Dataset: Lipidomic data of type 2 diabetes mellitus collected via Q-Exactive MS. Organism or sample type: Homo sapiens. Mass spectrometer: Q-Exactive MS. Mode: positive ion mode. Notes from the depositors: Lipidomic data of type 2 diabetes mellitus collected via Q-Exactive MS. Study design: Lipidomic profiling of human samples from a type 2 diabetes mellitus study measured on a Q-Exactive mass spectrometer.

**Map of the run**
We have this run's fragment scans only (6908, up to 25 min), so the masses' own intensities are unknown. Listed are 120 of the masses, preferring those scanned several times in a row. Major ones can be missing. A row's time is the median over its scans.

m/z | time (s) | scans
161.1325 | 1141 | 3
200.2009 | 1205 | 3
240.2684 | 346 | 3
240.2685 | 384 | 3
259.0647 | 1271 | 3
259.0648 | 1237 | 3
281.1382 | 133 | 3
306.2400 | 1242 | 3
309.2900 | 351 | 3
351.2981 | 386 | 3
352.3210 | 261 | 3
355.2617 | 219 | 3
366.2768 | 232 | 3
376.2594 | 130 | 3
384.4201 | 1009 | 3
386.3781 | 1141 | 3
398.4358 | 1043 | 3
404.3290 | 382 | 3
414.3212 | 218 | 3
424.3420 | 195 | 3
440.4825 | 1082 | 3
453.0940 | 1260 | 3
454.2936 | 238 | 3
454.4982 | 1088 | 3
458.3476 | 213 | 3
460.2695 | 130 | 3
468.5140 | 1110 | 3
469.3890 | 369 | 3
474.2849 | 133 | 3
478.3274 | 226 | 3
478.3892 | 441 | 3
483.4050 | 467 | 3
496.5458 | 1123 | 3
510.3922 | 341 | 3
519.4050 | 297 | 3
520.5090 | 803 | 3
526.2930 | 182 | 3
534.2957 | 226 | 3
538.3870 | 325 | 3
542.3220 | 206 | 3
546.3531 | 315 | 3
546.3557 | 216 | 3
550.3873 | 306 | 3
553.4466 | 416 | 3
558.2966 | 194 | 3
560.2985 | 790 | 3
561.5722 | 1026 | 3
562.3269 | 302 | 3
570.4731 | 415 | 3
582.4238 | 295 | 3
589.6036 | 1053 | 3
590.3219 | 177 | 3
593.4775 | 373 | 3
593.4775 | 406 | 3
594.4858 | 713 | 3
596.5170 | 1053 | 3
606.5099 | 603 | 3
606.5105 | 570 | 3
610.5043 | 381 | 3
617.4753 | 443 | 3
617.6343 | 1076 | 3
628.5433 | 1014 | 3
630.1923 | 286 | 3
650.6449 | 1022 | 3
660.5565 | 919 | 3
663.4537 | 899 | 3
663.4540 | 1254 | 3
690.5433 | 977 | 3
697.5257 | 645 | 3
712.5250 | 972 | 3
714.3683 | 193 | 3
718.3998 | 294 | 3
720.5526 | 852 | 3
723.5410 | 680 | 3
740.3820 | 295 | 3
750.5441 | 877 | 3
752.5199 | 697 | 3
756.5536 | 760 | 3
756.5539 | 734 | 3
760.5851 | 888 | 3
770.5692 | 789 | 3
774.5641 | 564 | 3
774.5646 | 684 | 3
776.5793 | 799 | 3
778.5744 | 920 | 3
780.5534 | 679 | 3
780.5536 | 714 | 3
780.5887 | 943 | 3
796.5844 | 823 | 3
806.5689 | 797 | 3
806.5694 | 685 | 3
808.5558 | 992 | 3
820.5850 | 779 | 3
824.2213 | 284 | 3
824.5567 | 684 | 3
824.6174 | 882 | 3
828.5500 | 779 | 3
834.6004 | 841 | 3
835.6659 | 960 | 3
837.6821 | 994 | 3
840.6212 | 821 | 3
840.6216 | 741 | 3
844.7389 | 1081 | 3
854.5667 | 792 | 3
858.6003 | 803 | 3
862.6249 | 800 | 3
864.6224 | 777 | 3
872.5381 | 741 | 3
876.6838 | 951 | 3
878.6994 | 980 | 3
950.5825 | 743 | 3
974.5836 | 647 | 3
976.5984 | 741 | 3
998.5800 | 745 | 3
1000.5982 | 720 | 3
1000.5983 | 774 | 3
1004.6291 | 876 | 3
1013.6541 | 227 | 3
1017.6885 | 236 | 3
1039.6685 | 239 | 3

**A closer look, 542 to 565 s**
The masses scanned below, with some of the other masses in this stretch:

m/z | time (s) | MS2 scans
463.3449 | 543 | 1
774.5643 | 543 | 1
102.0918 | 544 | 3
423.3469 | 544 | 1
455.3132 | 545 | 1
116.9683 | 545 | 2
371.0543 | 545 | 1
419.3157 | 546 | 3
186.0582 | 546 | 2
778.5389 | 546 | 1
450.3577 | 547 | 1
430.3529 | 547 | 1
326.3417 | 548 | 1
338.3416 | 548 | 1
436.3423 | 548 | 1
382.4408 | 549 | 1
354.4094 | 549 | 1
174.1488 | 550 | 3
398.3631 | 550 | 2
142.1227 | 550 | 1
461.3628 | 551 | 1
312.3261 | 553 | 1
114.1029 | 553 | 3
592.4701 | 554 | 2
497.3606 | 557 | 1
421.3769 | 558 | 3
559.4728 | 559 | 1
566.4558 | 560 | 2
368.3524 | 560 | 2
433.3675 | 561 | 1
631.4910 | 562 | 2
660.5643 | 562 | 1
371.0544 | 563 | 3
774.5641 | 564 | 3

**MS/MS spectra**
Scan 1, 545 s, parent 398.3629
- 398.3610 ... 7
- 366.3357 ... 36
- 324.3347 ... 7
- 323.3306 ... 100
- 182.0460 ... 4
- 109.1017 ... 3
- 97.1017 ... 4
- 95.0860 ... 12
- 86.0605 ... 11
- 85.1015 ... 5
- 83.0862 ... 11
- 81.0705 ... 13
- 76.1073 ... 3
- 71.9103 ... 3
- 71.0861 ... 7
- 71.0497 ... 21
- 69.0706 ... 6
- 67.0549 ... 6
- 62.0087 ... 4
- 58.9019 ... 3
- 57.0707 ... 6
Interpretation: Ion C24H48NO3+, likely [M+H]+ of C24H47NO3; structure open.

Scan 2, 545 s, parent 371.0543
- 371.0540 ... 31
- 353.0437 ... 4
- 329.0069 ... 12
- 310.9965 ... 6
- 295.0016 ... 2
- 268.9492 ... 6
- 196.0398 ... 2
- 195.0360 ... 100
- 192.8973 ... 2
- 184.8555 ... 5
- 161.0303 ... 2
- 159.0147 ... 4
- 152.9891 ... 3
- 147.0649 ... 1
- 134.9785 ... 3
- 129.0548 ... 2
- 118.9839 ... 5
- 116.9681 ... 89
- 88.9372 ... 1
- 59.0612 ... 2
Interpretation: Likely metal adduct ion. (p = 0.78)

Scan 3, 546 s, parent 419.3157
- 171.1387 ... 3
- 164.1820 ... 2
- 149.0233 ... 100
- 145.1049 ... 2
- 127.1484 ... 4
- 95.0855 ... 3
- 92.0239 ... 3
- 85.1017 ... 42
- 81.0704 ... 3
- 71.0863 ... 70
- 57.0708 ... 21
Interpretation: Ion C26H43O4+, likely [M+H]+ of C26H42O4; structure open. (p = 0.98). Likely class: Benzene and substituted derivatives.
Peaks:
  57.0708 = C4H9+
  71.0863 = C5H11+
  85.1017 = C6H13+
  149.0233 = C8H5O3+

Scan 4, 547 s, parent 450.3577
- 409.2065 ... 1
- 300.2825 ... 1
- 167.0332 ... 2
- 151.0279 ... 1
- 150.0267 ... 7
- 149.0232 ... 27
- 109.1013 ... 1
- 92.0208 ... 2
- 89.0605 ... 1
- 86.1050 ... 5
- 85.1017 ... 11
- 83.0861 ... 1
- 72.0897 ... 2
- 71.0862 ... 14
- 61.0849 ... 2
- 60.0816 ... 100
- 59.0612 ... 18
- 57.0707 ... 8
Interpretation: Tentative composition C27H48NO4+. Another ion of the same compound would help confirm this. (p = 0.65).
Peaks:
  57.0707 = C4H9+
  71.0862 = C5H11+
  85.1017 = C6H13+
  149.0232 = C8H5O3+

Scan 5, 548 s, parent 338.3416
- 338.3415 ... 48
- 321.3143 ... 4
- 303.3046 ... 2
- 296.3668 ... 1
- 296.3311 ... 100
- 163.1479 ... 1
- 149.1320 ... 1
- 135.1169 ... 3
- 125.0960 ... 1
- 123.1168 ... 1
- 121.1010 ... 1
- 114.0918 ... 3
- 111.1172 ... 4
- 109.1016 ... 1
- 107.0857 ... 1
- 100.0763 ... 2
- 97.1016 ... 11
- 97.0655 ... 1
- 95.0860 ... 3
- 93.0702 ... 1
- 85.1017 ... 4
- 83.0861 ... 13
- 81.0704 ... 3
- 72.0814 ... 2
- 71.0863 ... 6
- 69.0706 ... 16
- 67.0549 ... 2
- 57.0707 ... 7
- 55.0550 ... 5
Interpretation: Ion formula C22H44NO+; adduct and structure open.

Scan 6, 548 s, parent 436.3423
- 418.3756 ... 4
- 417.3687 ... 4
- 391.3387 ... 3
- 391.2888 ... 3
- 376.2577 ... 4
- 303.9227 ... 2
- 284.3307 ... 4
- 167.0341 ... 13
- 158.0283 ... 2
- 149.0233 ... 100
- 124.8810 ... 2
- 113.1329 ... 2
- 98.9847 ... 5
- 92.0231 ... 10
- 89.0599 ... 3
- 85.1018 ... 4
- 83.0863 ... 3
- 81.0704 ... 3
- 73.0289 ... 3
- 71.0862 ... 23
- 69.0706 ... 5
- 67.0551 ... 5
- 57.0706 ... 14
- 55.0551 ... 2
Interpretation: Ion C26H46NO4+, likely [M+NH4]+ of C26H42O4; structure open. (p = 0.89). Likely class: Benzene and substituted derivatives.
Peaks:
  57.0706 = C4H9+
  67.0551 = C5H7+
  69.0706 = C5H9+
  71.0862 = C5H11+
  149.0233 = C8H5O3+
  167.0341 = C8H7O4+
Structure candidates for C26H42O4 [M+NH4]+, most likely first:
  11% Dinonyl phthalate, CCCCCCCCCOC(=O)c1ccccc1C(=O)OCCCCCCCCC
  5% Octyl decyl phthalate, CCCCCCCCCCOC(=O)c1ccccc1C(=O)OCCCCCCCC
  4% 1-O-heptyl 2-O-undecyl benzene-1,2-dicarboxylate, CCCCCCCCCCCOC(=O)c1ccccc1C(=O)OCCCCCCC
  3% bis(2-ethylheptyl) benzene-1,2-dicarboxylate, CCCCCC(CC)COC(=O)c1ccccc1C(=O)OCC(CC)CCCCC
  77% something else

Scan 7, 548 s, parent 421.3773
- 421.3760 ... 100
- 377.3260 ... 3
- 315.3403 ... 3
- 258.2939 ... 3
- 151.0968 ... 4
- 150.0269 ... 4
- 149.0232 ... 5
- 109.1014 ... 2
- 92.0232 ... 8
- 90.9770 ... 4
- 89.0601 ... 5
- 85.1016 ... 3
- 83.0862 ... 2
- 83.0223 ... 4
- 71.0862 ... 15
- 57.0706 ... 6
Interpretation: Fragments with one fitting formula: 151.0968 C6H15O4+, 109.1014 C8H13+, 89.0601 C4H9O2+, 85.1016 C6H13+, 83.0862 C6H11+, 71.0862 C5H11+, 57.0706 C4H9+. Formula: undetermined. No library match.

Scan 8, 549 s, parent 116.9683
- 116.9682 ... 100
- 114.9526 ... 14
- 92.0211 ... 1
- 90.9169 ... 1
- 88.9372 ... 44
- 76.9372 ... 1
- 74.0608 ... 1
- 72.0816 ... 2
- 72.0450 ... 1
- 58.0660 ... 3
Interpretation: Likely inorganic or metal-containing ion. (p = 0.80)

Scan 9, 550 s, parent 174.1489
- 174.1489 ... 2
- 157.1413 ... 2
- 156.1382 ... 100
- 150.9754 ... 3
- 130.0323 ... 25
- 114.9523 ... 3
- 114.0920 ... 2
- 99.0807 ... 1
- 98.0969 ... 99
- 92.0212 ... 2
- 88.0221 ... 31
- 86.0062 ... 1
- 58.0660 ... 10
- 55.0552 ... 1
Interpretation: Ion formula C9H20NO2+; adduct and structure open. (p = 1.00).
Peaks:
  58.0660 = C3H8N+
  98.0969 = C6H12N+ (C3H8O2 lost)
  156.1382 = C9H18NO+ (H2O lost)
  174.1489 = precursor

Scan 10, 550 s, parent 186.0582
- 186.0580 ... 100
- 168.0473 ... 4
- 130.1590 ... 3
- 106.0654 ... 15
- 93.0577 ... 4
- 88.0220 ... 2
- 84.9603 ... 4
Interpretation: Tentative composition C8H12NO2S+. (p = 0.62).
Peaks:
  88.0220 = C3H6NS+ (C5H6O2 lost)
  93.0577 = C6H7N+•
  106.0654 = C7H8N+ (CH4O2S lost)
  186.0580 = precursor

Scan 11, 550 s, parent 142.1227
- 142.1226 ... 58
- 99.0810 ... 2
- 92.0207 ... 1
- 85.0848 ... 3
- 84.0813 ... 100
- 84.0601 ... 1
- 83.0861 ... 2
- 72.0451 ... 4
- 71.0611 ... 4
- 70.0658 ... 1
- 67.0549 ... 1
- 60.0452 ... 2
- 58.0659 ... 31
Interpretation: Ion C8H16NO+, likely [M+H]+ of C8H15NO; structure open. (p = 0.72).
Peaks:
  58.0659 = C3H8N+ (C5H8O lost)
  72.0451 = C3H6NO+ (C5H10 lost)
  84.0813 = C5H10N+ (C3H6O lost)
  142.1226 = precursor

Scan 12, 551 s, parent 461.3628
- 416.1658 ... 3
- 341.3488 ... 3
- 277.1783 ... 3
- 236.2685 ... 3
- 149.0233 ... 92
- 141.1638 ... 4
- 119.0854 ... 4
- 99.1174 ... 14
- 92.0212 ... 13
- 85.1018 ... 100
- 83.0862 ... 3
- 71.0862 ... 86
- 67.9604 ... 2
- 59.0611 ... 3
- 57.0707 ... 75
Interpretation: Tentatively CC(C)CCCCCCCCOC(=O)c1ccccc1C(=O)OCCCCCCCC(C)C or a related isomer (C29H48O4, [M+H]+). (p = 0.51). Likely class: Benzene and substituted derivatives.
Peaks:
  57.0707 = C4H9+
  71.0862 = C5H11+
  85.1018 = C6H13+
  99.1174 = C7H15+
  149.0233 = C8H5O3+
Structure candidates for C29H48O4 [M+H]+, most likely first:
  16% CC(C)CCCCCCCCOC(=O)c1ccccc1C(=O)OCCCCCCCC(C)C
  8% 1-O-decyl 2-O-undecyl benzene-1,2-dicarboxylate, CCCCCCCCCCCOC(=O)c1ccccc1C(=O)OCCCCCCCCCC
  5% CC(C)CCCCCCCCCCOC(=O)c1ccccc1C(=O)OCCCCCC(C)C
  4% 1-O-decyl 2-O-(9-methyldecyl) benzene-1,2-dicarboxylate, CCCCCCCCCCOC(=O)c1ccccc1C(=O)OCCCCCCCCC(C)C
  3% 2-O-(8-methylnonyl) 1-O-undecyl benzene-1,2-dicarboxylate, CCCCCCCCCCCOC(=O)c1ccccc1C(=O)OCCCCCCCC(C)C
  64% something else

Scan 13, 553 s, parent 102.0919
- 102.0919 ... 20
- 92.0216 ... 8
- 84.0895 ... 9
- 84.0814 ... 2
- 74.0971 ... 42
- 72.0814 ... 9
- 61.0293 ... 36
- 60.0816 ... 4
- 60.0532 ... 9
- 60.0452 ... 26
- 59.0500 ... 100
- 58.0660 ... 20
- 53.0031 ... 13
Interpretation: Tentative composition C5H12NO+. (p = 0.90).
Peaks:
  58.0660 = C3H8N+ (C2H4O lost)
  59.0500 = C3H7O+ (C2H5N lost)
  60.0452 = C2H6NO+ (C3H6 lost)
  60.0816 = C3H10N+ (C2H2O lost)
  72.0814 = C4H10N+ (CH2O lost)
  74.0971 = C4H12N+ (CO lost)
  102.0919 = precursor

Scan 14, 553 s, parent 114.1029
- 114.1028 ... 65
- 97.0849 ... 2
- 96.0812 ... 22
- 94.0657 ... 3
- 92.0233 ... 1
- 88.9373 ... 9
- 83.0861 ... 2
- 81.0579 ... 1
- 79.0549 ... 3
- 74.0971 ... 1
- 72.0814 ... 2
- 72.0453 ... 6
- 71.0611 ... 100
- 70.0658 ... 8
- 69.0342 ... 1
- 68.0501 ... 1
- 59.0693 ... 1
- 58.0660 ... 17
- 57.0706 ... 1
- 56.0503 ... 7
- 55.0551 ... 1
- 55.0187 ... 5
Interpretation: Ion C5H12N3+, likely [M+H]+ of C5H11N3; structure open. (p = 0.73).
Peaks:
  56.0503 = C3H6N+ (C2H6N2 lost)
  58.0660 = C3H8N+ (C2H4N2 lost)
  70.0658 = C4H8N+ (CH4N2 lost)
  71.0611 = C3H7N2+ (C2H5N lost)
  114.1028 = precursor

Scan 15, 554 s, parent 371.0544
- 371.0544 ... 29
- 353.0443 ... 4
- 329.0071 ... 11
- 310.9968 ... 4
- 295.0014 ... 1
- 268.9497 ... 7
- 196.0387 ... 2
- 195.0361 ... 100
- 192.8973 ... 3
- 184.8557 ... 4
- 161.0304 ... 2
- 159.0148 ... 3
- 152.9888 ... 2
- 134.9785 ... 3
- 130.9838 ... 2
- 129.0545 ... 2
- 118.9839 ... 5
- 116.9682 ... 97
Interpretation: Likely metal adduct ion. (p = 0.78)

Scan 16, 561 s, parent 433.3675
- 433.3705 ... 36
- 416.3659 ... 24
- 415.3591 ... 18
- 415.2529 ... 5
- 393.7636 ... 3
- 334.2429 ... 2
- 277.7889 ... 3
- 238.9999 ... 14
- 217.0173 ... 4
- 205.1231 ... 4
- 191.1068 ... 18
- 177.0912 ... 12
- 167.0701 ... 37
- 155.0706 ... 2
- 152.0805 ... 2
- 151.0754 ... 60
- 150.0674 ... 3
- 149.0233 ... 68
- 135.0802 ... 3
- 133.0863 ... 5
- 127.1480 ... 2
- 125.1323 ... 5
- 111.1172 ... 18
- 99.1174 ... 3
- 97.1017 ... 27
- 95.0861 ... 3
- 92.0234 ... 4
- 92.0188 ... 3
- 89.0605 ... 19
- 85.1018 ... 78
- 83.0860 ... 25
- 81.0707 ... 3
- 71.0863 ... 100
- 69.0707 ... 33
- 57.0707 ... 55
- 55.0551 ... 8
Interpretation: Ion formula C28H49O3+; adduct and structure open. (p = 0.99). Likely class: Prenol lipids.
Peaks:
  55.0551 = C4H7+
  57.0707 = C4H9+
  69.0707 = C5H9+
  71.0863 = C5H11+
  83.0860 = C6H11+
  85.1018 = C6H13+
  97.1017 = C7H13+
  111.1172 = C8H15+
  125.1323 = C9H17+
  151.0754 = C9H11O2+
  167.0701 = C9H11O3+
  177.0912 = C11H13O2+
  191.1068 = C12H15O2+
  205.1231 = C13H17O2+
  415.3591 = C28H47O2+ (H2O lost)
  416.3659 = C28H48O2+•
  433.3705 = precursor
Structure candidates for C28H48O3 [M+H]+, most likely first:
  11% beta-Tocopheryl quinone, CC1=CC(=O)C(C)=C(CCC(C)(O)CCCC(C)CCCC(C)CCCC(C)C)C1=O
  11% CC1=C(C)C2(O)OC(C)(CCCC(C)CCCC(C)CCCC(C)C)CCC2=CC1=O
  6% gamma-tocopherylquinone, CC1=C(C)C(=O)C(CCC(C)(O)CCCC(C)CCCC(C)CCCC(C)C)=CC1=O
  72% something else

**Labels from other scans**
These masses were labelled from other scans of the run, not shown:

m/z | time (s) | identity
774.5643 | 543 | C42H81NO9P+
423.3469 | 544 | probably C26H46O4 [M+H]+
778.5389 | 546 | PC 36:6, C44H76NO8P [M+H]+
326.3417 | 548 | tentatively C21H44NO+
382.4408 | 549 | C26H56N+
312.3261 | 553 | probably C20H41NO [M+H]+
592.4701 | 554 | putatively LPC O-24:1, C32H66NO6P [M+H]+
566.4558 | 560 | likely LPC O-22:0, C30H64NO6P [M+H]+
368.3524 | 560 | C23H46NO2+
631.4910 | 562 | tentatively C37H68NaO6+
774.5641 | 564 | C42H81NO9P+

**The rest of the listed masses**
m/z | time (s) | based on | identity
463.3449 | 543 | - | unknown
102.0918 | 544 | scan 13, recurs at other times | tentatively C5H12NO+ (perhaps background, or a peak's tail)
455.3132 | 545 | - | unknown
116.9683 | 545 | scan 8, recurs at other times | probably an inorganic or metal-containing ion (perhaps background, or a peak's tail)
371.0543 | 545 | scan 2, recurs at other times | probably a metal adduct ion (perhaps background, or a peak's tail)
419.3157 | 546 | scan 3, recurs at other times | probably C26H42O4 [M+H]+ (perhaps background, or a peak's tail)
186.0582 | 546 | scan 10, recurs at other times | tentatively C8H12NO2S+ (perhaps background, or a peak's tail)
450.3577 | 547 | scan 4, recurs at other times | tentatively C27H48NO4+ (perhaps background, or a peak's tail)
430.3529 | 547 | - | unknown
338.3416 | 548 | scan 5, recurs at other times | probably C22H44NO+ (perhaps background, or a peak's tail)
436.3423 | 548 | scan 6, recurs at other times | probably C26H42O4 [M+NH4]+ (perhaps background, or a peak's tail)
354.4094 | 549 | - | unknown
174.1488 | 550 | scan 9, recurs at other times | C9H20NO2+ (perhaps background, or a peak's tail)
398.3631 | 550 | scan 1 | probably C24H47NO3 [M+H]+
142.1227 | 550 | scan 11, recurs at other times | probably C8H15NO [M+H]+ (perhaps background, or a peak's tail)
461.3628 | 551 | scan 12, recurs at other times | tentatively CC(C)CCCCCCCCOC(=O)c1ccccc1C(=O)OCCCCCCCC(C)C or an isomer, C29H48O4 [M+H]+, usually a lab contaminant (perhaps background, or a peak's tail)
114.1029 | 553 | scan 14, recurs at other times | probably C5H11N3 [M+H]+ (perhaps background, or a peak's tail)
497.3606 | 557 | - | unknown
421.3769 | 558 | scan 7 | unknown
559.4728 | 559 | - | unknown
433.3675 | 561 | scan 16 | C28H49O3+
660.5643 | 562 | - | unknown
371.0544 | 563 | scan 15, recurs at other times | probably a metal adduct ion (perhaps background, or a peak's tail)